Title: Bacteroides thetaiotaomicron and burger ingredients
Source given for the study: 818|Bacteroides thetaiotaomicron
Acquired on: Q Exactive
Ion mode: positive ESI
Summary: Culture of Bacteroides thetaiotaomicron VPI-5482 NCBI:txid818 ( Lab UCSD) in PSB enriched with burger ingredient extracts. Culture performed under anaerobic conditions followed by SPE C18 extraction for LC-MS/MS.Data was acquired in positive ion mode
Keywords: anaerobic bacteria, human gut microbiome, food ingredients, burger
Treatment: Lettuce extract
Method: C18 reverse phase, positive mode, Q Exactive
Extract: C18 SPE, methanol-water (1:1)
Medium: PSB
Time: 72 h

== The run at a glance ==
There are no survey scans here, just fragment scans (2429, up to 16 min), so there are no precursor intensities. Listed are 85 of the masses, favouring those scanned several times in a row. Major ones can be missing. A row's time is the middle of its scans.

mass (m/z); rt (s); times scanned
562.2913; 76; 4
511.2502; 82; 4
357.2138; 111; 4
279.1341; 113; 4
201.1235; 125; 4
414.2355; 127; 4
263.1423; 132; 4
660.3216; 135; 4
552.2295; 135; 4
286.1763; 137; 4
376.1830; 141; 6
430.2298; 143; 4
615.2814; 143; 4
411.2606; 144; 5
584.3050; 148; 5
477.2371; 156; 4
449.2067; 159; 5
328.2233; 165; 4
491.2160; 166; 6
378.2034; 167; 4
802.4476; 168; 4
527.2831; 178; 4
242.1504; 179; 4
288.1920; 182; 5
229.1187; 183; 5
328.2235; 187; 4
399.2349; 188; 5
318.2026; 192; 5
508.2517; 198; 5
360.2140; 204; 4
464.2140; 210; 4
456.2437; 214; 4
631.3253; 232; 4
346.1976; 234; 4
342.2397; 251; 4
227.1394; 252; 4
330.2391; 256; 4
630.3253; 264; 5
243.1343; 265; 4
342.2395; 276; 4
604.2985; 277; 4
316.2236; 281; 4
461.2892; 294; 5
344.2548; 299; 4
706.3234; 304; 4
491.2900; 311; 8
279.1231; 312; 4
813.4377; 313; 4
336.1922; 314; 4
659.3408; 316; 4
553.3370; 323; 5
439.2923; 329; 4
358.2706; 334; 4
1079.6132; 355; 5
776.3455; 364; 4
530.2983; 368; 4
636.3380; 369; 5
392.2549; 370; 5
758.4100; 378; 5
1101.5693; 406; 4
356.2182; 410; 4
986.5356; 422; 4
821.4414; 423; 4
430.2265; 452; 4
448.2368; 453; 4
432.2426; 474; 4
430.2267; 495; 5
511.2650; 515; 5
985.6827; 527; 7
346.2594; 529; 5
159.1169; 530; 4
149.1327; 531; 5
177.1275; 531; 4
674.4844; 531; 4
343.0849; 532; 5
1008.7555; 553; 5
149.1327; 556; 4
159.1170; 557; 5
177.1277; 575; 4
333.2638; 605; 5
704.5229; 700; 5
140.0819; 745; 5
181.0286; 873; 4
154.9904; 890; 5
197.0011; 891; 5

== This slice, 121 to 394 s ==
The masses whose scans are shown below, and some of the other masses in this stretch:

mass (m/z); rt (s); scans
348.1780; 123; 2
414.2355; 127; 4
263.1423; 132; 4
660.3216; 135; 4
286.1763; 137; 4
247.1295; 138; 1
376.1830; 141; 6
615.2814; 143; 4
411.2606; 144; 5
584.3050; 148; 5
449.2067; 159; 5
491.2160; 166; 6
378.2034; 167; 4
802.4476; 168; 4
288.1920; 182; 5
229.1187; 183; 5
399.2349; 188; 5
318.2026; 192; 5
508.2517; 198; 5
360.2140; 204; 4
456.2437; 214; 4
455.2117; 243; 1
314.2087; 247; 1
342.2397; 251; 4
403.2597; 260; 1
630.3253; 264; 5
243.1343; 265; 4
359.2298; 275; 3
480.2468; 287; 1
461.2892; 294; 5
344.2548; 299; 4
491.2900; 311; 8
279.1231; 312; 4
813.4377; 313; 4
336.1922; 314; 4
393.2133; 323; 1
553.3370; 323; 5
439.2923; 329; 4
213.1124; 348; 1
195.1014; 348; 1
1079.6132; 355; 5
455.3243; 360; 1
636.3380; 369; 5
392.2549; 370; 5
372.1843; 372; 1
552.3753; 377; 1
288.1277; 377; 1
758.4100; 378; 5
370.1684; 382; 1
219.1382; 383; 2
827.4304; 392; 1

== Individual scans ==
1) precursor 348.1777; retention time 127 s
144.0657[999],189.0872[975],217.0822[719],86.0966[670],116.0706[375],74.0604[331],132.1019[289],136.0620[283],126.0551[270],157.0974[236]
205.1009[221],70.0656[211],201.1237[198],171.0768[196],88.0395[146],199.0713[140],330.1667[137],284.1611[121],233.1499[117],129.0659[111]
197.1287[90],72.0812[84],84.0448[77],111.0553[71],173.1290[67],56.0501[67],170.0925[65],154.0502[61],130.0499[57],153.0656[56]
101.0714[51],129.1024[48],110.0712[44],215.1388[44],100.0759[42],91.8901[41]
Likely formula C14H25N3O7 ([M+H]+, ion C14H26N3O7+).
Fragment ions: 56.0501 C3H6N+; 70.0656 C4H8N+; 72.0812 C4H10N+; 74.0604 C3H8NO+; 84.0448 C4H6NO+; 86.0966 C5H12N+; 88.0395 C3H6NO2+; 100.0759 C5H10NO+; 101.0714 C4H9N2O+; 110.0712 C5H8N3+; 111.0553 C5H7N2O+; 116.0706 C5H10NO2+; 126.0551 C6H8NO2+; 129.0659 C5H9N2O2+; 129.1024 C6H13N2O+; 130.0499 C5H8NO3+; 132.1019 C6H14NO2+; 144.0657 C6H10NO3+; 153.0656 C7H9N2O2+; 154.0502 C7H8NO3+; 157.0974 C7H13N2O2+; 170.0925 C7H12N3O2+; 171.0768 C7H11N2O3+; 173.1290 C8H17N2O2+; 189.0872 C7H13N2O4+; 197.1287 C10H17N2O2+; 199.0713 C8H11N2O4+; 201.1237 C9H17N2O3+; 215.1388 C10H19N2O3+; 217.0822 C8H13N2O5+; 233.1499 C10H21N2O4+; 284.1611 C13H22N3O4+ (CH2O2 + H2O lost); 330.1667 C14H24N3O6+ (H2O lost)
Ranked candidates for C14H25N3O7 [M+H]+: 0.10 Asp-Thr-Leu, CC(C)CC(NC(=O)C(NC(=O)C(N)CC(=O)O)C(C)O)C(=O)O; 0.08 Asp-Thr-Ile, CCC(C)C(NC(=O)C(NC(=O)C(N)CC(=O)O)C(C)O)C(=O)O; 0.82 none of these

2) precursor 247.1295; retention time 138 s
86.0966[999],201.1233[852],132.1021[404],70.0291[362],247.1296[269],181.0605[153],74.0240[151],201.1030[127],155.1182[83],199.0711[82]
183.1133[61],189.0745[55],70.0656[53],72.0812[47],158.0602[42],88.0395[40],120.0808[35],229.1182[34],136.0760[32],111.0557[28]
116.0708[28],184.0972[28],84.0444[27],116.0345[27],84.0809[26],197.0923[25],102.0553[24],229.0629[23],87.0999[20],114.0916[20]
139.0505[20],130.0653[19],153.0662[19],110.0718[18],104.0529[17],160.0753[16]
Likely formula C10H18N2O5 ([M+H]+, ion C10H19N2O5+).
Fragment ions: 70.0291 C3H4NO+; 70.0656 C4H8N+; 72.0812 C4H10N+; 74.0240 C2H4NO2+; 86.0966 C5H12N+; 88.0395 C3H6NO2+; 132.1021 C6H14NO2+; 155.1182 C8H15N2O+ (C2H4O4 lost); 158.0602 C10H8NO+; 181.0605 C8H9N2O3+; 183.1133 C9H15N2O2+ (CH2O2 + H2O lost); 199.0711 C8H11N2O4+; 201.1233 C9H17N2O3+ (CH2O2 lost); 247.1296 C10H19N2O5+ (precursor)
Ranked candidates for C10H18N2O5 [M+H]+: 0.43 beta-Aspartylleucine, CC(C)CC(NC(=O)CC(N)C(=O)O)C(=O)O; 0.03 Asp-Ile, CCC(C)C(NC(=O)C(N)CC(=O)O)C(=O)O; 0.54 none of these

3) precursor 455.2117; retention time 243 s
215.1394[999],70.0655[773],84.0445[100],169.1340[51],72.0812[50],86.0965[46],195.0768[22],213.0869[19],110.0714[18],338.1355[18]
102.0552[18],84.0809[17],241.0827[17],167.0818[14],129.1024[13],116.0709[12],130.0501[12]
Ion formula C20H31N4O8+; adduct and structure open.
Fragment ions: 70.0655 C4H8N+; 72.0812 C4H10N+; 84.0445 C4H6NO+; 86.0965 C5H12N+; 169.1340 C9H17N2O+; 215.1394 C10H19N2O3+

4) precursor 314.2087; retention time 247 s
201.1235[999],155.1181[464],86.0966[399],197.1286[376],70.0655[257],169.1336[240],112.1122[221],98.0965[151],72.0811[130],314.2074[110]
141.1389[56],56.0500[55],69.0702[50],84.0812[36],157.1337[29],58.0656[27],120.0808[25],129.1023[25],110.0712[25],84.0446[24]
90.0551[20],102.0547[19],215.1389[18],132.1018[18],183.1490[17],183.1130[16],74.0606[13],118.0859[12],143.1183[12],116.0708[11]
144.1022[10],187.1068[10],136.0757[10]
Likely formula C15H27N3O4 ([M+H]+, ion C15H28N3O4+).
Fragment ions: 56.0500 C3H6N+; 69.0702 C5H9+; 70.0655 C4H8N+; 72.0811 C4H10N+; 86.0966 C5H12N+; 98.0965 C6H12N+; 112.1122 C7H14N+; 141.1389 C8H17N2+; 155.1181 C8H15N2O+; 169.1336 C9H17N2O+; 197.1286 C10H17N2O2+; 201.1235 C9H17N2O3+; 314.2074 C15H28N3O4+ (precursor)

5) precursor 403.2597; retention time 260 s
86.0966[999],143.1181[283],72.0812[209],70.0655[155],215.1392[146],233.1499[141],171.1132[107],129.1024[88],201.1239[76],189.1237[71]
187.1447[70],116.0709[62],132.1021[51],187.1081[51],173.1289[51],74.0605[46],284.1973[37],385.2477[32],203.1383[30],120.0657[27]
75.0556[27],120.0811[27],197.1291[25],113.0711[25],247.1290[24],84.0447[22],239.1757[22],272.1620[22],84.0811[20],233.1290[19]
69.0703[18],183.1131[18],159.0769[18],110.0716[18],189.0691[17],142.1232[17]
Best formula C23H34N2O4 as [M+H]+; not identified further.
Fragment ions: 70.0655 C4H8N+; 72.0812 C4H10N+; 74.0605 C3H8NO+; 86.0966 C5H12N+; 116.0709 C5H10NO2+; 129.1024 C6H13N2O+; 132.1021 C6H14NO2+; 143.1181 C7H15N2O+; 171.1132 C8H15N2O2+; 173.1289 C8H17N2O2+; 187.1081 C8H15N2O3+; 187.1447 C9H19N2O2+; 189.1237 C8H17N2O3+; 201.1239 C9H17N2O3+; 215.1392 C10H19N2O3+; 233.1499 C10H21N2O4+

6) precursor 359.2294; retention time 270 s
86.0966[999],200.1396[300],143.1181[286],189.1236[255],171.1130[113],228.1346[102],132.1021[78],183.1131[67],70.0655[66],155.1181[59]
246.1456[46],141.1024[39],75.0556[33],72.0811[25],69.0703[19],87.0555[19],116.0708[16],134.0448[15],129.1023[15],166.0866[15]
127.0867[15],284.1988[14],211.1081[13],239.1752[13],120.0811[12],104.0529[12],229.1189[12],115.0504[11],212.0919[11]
Likely formula C16H30N4O5 ([M+H]+, ion C16H31N4O5+).
Fragment ions: 70.0655 C4H8N+; 86.0966 C5H12N+; 132.1021 C6H14NO2+; 143.1181 C7H15N2O+; 155.1181 C8H15N2O+; 171.1130 C8H15N2O2+; 183.1131 C9H15N2O2+; 189.1236 C8H17N2O3+; 200.1396 C9H18N3O2+; 228.1346 C10H18N3O3+; 246.1456 C10H20N3O4+

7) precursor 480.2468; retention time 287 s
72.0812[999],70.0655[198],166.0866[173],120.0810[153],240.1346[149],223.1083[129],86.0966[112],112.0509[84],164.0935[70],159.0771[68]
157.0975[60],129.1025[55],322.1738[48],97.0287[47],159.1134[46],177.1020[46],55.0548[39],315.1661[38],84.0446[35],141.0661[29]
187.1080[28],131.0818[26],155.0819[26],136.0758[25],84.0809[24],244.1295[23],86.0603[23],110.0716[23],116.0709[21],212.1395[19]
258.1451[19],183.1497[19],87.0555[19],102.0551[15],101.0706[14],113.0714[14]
Likely formula C22H33N5O7 ([M+H]+, ion C22H34N5O7+).
Fragment ions: 70.0655 C4H8N+; 72.0812 C4H10N+; 86.0966 C5H12N+; 97.0287 C5H5O2+; 112.0509 C4H6N3O+; 120.0810 C8H10N+; 129.1025 C6H13N2O+; 157.0975 C7H13N2O2+; 159.0771 C6H11N2O3+; 159.1134 C7H15N2O2+; 164.0935 C7H10N5+; 166.0866 C9H12NO2+; 177.1020 C10H13N2O+; 223.1083 C11H15N2O3+; 240.1346 C11H18N3O3+
Ranked candidates for C22H33N5O7 [M+H]+: 0.13 CC(N)C(=O)NC(CO)C(=O)NC(C(=O)NCC(=O)NC(Cc1ccccc1)C(=O)O)C(C)C (in silico); 0.87 none of these

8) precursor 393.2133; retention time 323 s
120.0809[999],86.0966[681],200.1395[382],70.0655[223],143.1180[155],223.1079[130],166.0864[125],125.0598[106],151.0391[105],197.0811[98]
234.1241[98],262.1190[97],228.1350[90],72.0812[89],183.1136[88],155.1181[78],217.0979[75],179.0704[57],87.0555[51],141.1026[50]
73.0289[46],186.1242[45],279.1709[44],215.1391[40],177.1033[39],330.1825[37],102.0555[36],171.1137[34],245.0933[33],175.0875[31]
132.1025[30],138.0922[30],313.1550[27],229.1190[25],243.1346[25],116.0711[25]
Likely formula C19H28N4O5 ([M+H]+, ion C19H29N4O5+).
Fragment ions: 70.0655 C4H8N+; 72.0812 C4H10N+; 73.0289 C3H5O2+; 86.0966 C5H12N+; 87.0555 C3H7N2O+; 120.0809 C8H10N+; 125.0598 C7H9O2+; 141.1026 C7H13N2O+; 143.1180 C7H15N2O+; 151.0391 C8H7O3+; 155.1181 C8H15N2O+; 166.0864 C9H12NO2+; 179.0704 C10H11O3+; 183.1136 C9H15N2O2+; 186.1242 C8H16N3O2+; 197.0811 C10H13O4+; 200.1395 C9H18N3O2+; 217.0979 C12H13N2O2+; 223.1079 C11H15N2O3+; 228.1350 C10H18N3O3+; 234.1241 C12H16N3O2+; 262.1190 C13H16N3O3+; 279.1709 C15H23N2O3+

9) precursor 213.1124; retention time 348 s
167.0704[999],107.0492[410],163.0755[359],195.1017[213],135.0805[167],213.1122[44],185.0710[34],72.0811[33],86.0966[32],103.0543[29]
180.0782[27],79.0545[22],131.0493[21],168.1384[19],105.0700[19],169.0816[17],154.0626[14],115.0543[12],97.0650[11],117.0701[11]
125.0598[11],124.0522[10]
Ion formula C11H17O4+; adduct and structure open.
Fragment ions: 107.0492 C7H7O+; 135.0805 C9H11O+ (C2H6O3 lost); 163.0755 C10H11O2+; 167.0704 C9H11O3+ (C2H6O lost); 195.1017 C11H15O3+ (H2O lost); 213.1122 C11H17O4+ (precursor)

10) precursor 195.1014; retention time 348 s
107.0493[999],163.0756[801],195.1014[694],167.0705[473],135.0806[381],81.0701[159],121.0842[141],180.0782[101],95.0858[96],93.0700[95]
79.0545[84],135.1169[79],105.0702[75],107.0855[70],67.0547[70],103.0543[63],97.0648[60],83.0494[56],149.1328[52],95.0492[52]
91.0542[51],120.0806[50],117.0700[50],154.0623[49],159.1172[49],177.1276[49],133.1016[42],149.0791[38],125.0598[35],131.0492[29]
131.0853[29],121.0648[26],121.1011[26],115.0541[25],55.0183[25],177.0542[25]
Ion formula C11H15O3+; adduct and structure open.
Fragment ions: 67.0547 C5H7+; 79.0545 C6H7+; 81.0701 C6H9+; 83.0494 C5H7O+; 91.0542 C7H7+; 93.0700 C7H9+; 95.0492 C6H7O+; 95.0858 C7H11+; 97.0648 C6H9O+ (C5H6O2 lost); 103.0543 C8H7+ (C3H8O3 lost); 105.0702 C8H9+ (C3H6O3 lost); 107.0493 C7H7O+ (C4H8O2 lost); 107.0855 C8H11+ (C3H4O3 lost); 117.0700 C9H9+ (C2H6O3 lost); 133.1016 C10H13+ (CH2O3 lost); 135.0806 C9H11O+ (C2H4O2 lost); 163.0756 C10H11O2+ (CH4O lost); 167.0705 C9H11O3+ (C2H4 lost); 180.0782 C10H12O3+•; 195.1014 C11H15O3+ (precursor)
Ranked candidates for C11H14O3 [M+H]+: 0.15 2,6-Dimethoxy-4-(1-propenyl)phenol, CC=Cc1cc(OC)c(O)c(OC)c1; 0.85 none of these

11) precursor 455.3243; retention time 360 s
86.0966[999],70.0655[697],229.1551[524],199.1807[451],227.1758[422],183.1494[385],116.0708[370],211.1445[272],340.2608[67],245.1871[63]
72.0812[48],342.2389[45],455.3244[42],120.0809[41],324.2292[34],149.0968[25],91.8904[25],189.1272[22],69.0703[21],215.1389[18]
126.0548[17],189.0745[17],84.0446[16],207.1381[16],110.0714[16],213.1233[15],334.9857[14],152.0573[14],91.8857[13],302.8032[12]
Likely formula C23H42N4O5 ([M+H]+, ion C23H43N4O5+). Class: Polypeptides.
Fragment ions: 70.0655 C4H8N+; 72.0812 C4H10N+; 86.0966 C5H12N+; 116.0708 C5H10NO2+; 120.0809 C8H10N+; 183.1494 C10H19N2O+; 199.1807 C11H23N2O+; 211.1445 C11H19N2O2+; 227.1758 C12H23N2O2+; 229.1551 C11H21N2O3+; 245.1871 C12H25N2O3+; 340.2608 C18H34N3O3+; 342.2389 C17H32N3O4+; 455.3244 C23H43N4O5+ (precursor)

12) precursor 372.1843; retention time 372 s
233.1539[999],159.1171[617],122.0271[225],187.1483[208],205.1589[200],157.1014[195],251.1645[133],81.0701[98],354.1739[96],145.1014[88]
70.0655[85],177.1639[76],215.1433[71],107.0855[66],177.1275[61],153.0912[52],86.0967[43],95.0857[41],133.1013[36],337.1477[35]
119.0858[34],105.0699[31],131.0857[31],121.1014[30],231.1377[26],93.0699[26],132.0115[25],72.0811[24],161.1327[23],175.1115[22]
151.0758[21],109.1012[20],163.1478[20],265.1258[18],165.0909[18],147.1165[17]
Ion formula C18H30NO5S+; adduct and structure open.
Fragment ions: 70.0655 C4H8N+; 81.0701 C6H9+; 86.0967 C5H12N+; 95.0857 C7H11+; 107.0855 C8H11+; 122.0271 C3H8NO2S+; 145.1014 C11H13+; 153.0912 C9H13O2+; 157.1014 C12H13+; 159.1171 C12H15+; 177.1275 C12H17O+; 177.1639 C13H21+; 187.1483 C14H19+; 205.1589 C14H21O+; 215.1433 C15H19O+; 233.1539 C15H21O2+; 251.1645 C15H23O3+; 354.1739 C18H28NO4S+ (H2O lost)

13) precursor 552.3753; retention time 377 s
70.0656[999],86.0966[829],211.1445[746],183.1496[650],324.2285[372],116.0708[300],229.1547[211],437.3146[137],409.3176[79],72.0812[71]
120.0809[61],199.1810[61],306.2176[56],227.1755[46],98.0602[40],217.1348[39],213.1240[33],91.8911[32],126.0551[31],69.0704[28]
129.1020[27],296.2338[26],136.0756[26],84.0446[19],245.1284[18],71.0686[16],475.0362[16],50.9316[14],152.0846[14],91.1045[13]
Likely formula C28H49N5O6 ([M+H]+, ion C28H50N5O6+).
Fragment ions: 70.0656 C4H8N+; 72.0812 C4H10N+; 86.0966 C5H12N+; 116.0708 C5H10NO2+; 120.0809 C8H10N+; 183.1496 C10H19N2O+; 199.1810 C11H23N2O+; 211.1445 C11H19N2O2+; 227.1755 C12H23N2O2+; 229.1547 C11H21N2O3+; 306.2176 C17H28N3O2+; 324.2285 C17H30N3O3+; 409.3176 C22H41N4O3+
Ranked candidates for C28H49N5O6 [M+H]+: 0.22 CC(C)CC(N)C(=O)N1CCCC1C(=O)NC(CC(C)C)C(=O)N1CCCC1C(=O)NC(CC(C)C)C(=O)O; 0.14 CCC(C)C(N)C(=O)N1CCCC1C(=O)NC(C(=O)N1CCCC1C(=O)NC(C(=O)O)C(C)CC)C(C)CC (in silico); 0.64 none of these

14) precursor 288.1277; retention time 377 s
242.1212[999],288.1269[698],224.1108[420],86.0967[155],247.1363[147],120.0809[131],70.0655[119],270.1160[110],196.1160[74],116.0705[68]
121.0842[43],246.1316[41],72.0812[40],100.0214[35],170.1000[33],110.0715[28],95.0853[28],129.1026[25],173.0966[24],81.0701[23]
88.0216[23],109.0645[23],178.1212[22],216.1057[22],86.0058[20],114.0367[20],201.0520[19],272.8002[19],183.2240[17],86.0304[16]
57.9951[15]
Ion formula C13H22NO4S+; adduct and structure open.
Fragment ions: 70.0655 C4H8N+; 72.0812 C4H10N+; 86.0967 C5H12N+; 116.0705 C5H10NO2+; 120.0809 C8H10N+; 196.1160 C11H18NS+ (C2H4O4 lost); 224.1108 C12H18NOS+ (CH2O2 + H2O lost); 242.1212 C12H20NO2S+ (CH2O2 lost); 270.1160 C13H20NO3S+ (H2O lost); 288.1269 C13H22NO4S+ (precursor)

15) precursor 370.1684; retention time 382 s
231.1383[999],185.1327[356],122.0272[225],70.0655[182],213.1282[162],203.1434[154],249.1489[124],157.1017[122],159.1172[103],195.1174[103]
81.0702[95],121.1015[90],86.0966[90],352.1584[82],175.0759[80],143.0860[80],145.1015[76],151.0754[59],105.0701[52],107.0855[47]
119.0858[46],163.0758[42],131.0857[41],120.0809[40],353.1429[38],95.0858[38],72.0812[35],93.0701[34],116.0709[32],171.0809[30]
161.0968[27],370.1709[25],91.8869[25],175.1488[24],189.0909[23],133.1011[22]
Likely formula C18H27NO5S ([M+H]+, ion C18H28NO5S+).
Fragment ions: 70.0655 C4H8N+; 81.0702 C6H9+; 86.0966 C5H12N+; 105.0701 C8H9+; 107.0855 C8H11+; 119.0858 C9H11+; 120.0809 C8H10N+; 121.1015 C9H13+; 122.0272 C3H8NO2S+; 131.0857 C10H11+; 143.0860 C11H11+; 145.1015 C11H13+; 151.0754 C9H11O2+; 157.1017 C12H13+; 159.1172 C12H15+; 163.0758 C10H11O2+; 175.0759 C11H11O2+; 185.1327 C14H17+; 195.1174 C15H15+; 203.1434 C14H19O+; 213.1282 C15H17O+; 231.1383 C15H19O2+; 249.1489 C15H21O3+; 352.1584 C18H26NO4S+ (H2O lost); 370.1709 C18H28NO5S+ (precursor)

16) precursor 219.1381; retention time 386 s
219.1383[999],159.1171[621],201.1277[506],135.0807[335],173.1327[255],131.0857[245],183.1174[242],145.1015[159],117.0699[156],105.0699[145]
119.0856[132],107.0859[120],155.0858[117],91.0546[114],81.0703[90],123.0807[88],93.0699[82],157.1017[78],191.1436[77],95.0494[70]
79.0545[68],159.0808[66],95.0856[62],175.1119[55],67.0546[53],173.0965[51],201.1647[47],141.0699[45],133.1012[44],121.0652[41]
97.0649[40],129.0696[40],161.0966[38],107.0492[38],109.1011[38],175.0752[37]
Ion formula C14H19O2+; adduct and structure open.
Fragment ions: 67.0546 C5H7+; 79.0545 C6H7+; 81.0703 C6H9+; 91.0546 C7H7+; 93.0699 C7H9+; 95.0494 C6H7O+; 95.0856 C7H11+; 97.0649 C6H9O+; 105.0699 C8H9+; 107.0492 C7H7O+; 107.0859 C8H11+; 109.1011 C8H13+; 117.0699 C9H9+; 119.0856 C9H11+; 121.0652 C8H9O+ (C6H10O lost); 123.0807 C8H11O+ (C6H8O lost); 129.0696 C10H9+ (C4H10O2 lost); 131.0857 C10H11+ (C4H8O2 lost); 133.1012 C10H13+ (C4H6O2 lost); 135.0807 C9H11O+ (C5H8O lost); 141.0699 C11H9+; 145.1015 C11H13+ (C3H6O2 lost); 155.0858 C12H11+; 157.1017 C12H13+ (C2H6O2 lost); 159.0808 C11H11O+ (C3H8O lost); 159.1171 C12H15+ (C2H4O2 lost); 161.0966 C11H13O+ (C3H6O lost); 173.0965 C12H13O+ (C2H6O lost); 173.1327 C13H17+ (CH2O2 lost); 175.0752 C11H11O2+ (C3H8 lost); 175.1119 C12H15O+ (C2H4O lost); 183.1174 C14H15+ (2 H2O lost); 191.1436 C13H19O+ (CO lost); 201.1277 C14H17O+ (H2O lost); 219.1383 C14H19O2+ (precursor)

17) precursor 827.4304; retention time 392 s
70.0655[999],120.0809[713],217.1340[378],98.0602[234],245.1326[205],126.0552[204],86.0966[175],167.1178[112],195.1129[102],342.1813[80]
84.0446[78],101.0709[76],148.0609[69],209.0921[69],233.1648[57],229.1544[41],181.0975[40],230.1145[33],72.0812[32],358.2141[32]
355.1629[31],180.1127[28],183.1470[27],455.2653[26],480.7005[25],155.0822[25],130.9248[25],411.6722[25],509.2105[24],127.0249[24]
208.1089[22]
Ion formula C40H59N8O11+; adduct and structure open.
Fragment ions: 70.0655 C4H8N+; 84.0446 C4H6NO+; 86.0966 C5H12N+; 98.0602 C5H8NO+; 101.0709 C4H9N2O+; 120.0809 C8H10N+; 126.0552 C6H8NO2+; 148.0609 C5H10NO4+; 167.1178 C9H15N2O+; 195.1129 C10H15N2O2+; 209.0921 C10H13N2O3+; 217.1340 C13H17N2O+; 229.1544 C11H21N2O3+; 233.1648 C14H21N2O+; 342.1813 C19H24N3O3+

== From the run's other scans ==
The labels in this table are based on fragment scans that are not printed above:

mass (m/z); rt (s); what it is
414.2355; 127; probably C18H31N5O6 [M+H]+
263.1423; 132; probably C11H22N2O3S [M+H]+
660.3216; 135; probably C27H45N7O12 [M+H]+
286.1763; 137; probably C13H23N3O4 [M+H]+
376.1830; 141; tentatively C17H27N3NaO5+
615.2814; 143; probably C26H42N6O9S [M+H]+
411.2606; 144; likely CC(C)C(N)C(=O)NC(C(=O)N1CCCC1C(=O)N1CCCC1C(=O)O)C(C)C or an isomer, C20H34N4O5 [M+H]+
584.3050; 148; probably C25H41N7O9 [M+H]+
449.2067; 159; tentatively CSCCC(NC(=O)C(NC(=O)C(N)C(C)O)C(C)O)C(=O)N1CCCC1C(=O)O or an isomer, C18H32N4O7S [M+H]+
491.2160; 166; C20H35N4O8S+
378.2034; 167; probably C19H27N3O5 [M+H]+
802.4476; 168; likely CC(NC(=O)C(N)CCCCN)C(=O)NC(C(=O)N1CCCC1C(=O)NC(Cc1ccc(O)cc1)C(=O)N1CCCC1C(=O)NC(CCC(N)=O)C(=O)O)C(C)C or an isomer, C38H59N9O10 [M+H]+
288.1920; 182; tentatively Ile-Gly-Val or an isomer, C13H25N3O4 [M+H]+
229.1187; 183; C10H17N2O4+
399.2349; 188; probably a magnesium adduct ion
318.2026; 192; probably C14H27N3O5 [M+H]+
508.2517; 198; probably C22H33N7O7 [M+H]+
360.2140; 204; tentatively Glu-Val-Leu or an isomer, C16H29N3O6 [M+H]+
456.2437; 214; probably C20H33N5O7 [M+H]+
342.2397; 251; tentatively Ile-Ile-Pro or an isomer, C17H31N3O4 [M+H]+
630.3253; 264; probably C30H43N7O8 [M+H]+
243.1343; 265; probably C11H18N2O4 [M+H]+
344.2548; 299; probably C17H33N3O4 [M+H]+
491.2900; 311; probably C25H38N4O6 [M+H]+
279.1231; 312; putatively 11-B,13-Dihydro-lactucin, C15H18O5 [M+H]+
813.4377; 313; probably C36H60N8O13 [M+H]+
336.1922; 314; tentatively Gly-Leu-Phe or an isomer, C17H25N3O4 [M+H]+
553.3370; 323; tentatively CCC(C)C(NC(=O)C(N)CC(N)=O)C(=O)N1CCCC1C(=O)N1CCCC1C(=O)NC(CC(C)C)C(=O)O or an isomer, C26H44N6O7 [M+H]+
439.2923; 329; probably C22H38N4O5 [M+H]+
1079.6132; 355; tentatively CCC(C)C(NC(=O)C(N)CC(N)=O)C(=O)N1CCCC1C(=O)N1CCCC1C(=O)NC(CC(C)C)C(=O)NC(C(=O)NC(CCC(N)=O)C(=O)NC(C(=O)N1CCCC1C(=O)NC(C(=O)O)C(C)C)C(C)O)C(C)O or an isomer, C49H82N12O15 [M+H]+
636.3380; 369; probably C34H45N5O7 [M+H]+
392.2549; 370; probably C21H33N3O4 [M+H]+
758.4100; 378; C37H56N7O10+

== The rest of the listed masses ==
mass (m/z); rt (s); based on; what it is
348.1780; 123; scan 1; probably C14H25N3O7 [M+H]+
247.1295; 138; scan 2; probably C10H18N2O5 [M+H]+
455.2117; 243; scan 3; C20H31N4O8+
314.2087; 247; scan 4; probably C15H27N3O4 [M+H]+
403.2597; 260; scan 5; probably C23H34N2O4 [M+H]+
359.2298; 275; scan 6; probably C16H30N4O5 [M+H]+
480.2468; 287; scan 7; probably C22H33N5O7 [M+H]+
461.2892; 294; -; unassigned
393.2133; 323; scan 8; probably C19H28N4O5 [M+H]+
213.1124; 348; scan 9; C11H17O4+
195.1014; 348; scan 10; C11H15O3+
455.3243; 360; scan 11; probably C23H42N4O5 [M+H]+
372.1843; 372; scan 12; C18H30NO5S+
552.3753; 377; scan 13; probably C28H49N5O6 [M+H]+
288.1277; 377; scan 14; C13H22NO4S+
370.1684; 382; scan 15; probably C18H27NO5S [M+H]+
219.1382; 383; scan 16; C14H19O2+
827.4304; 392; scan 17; C40H59N8O11+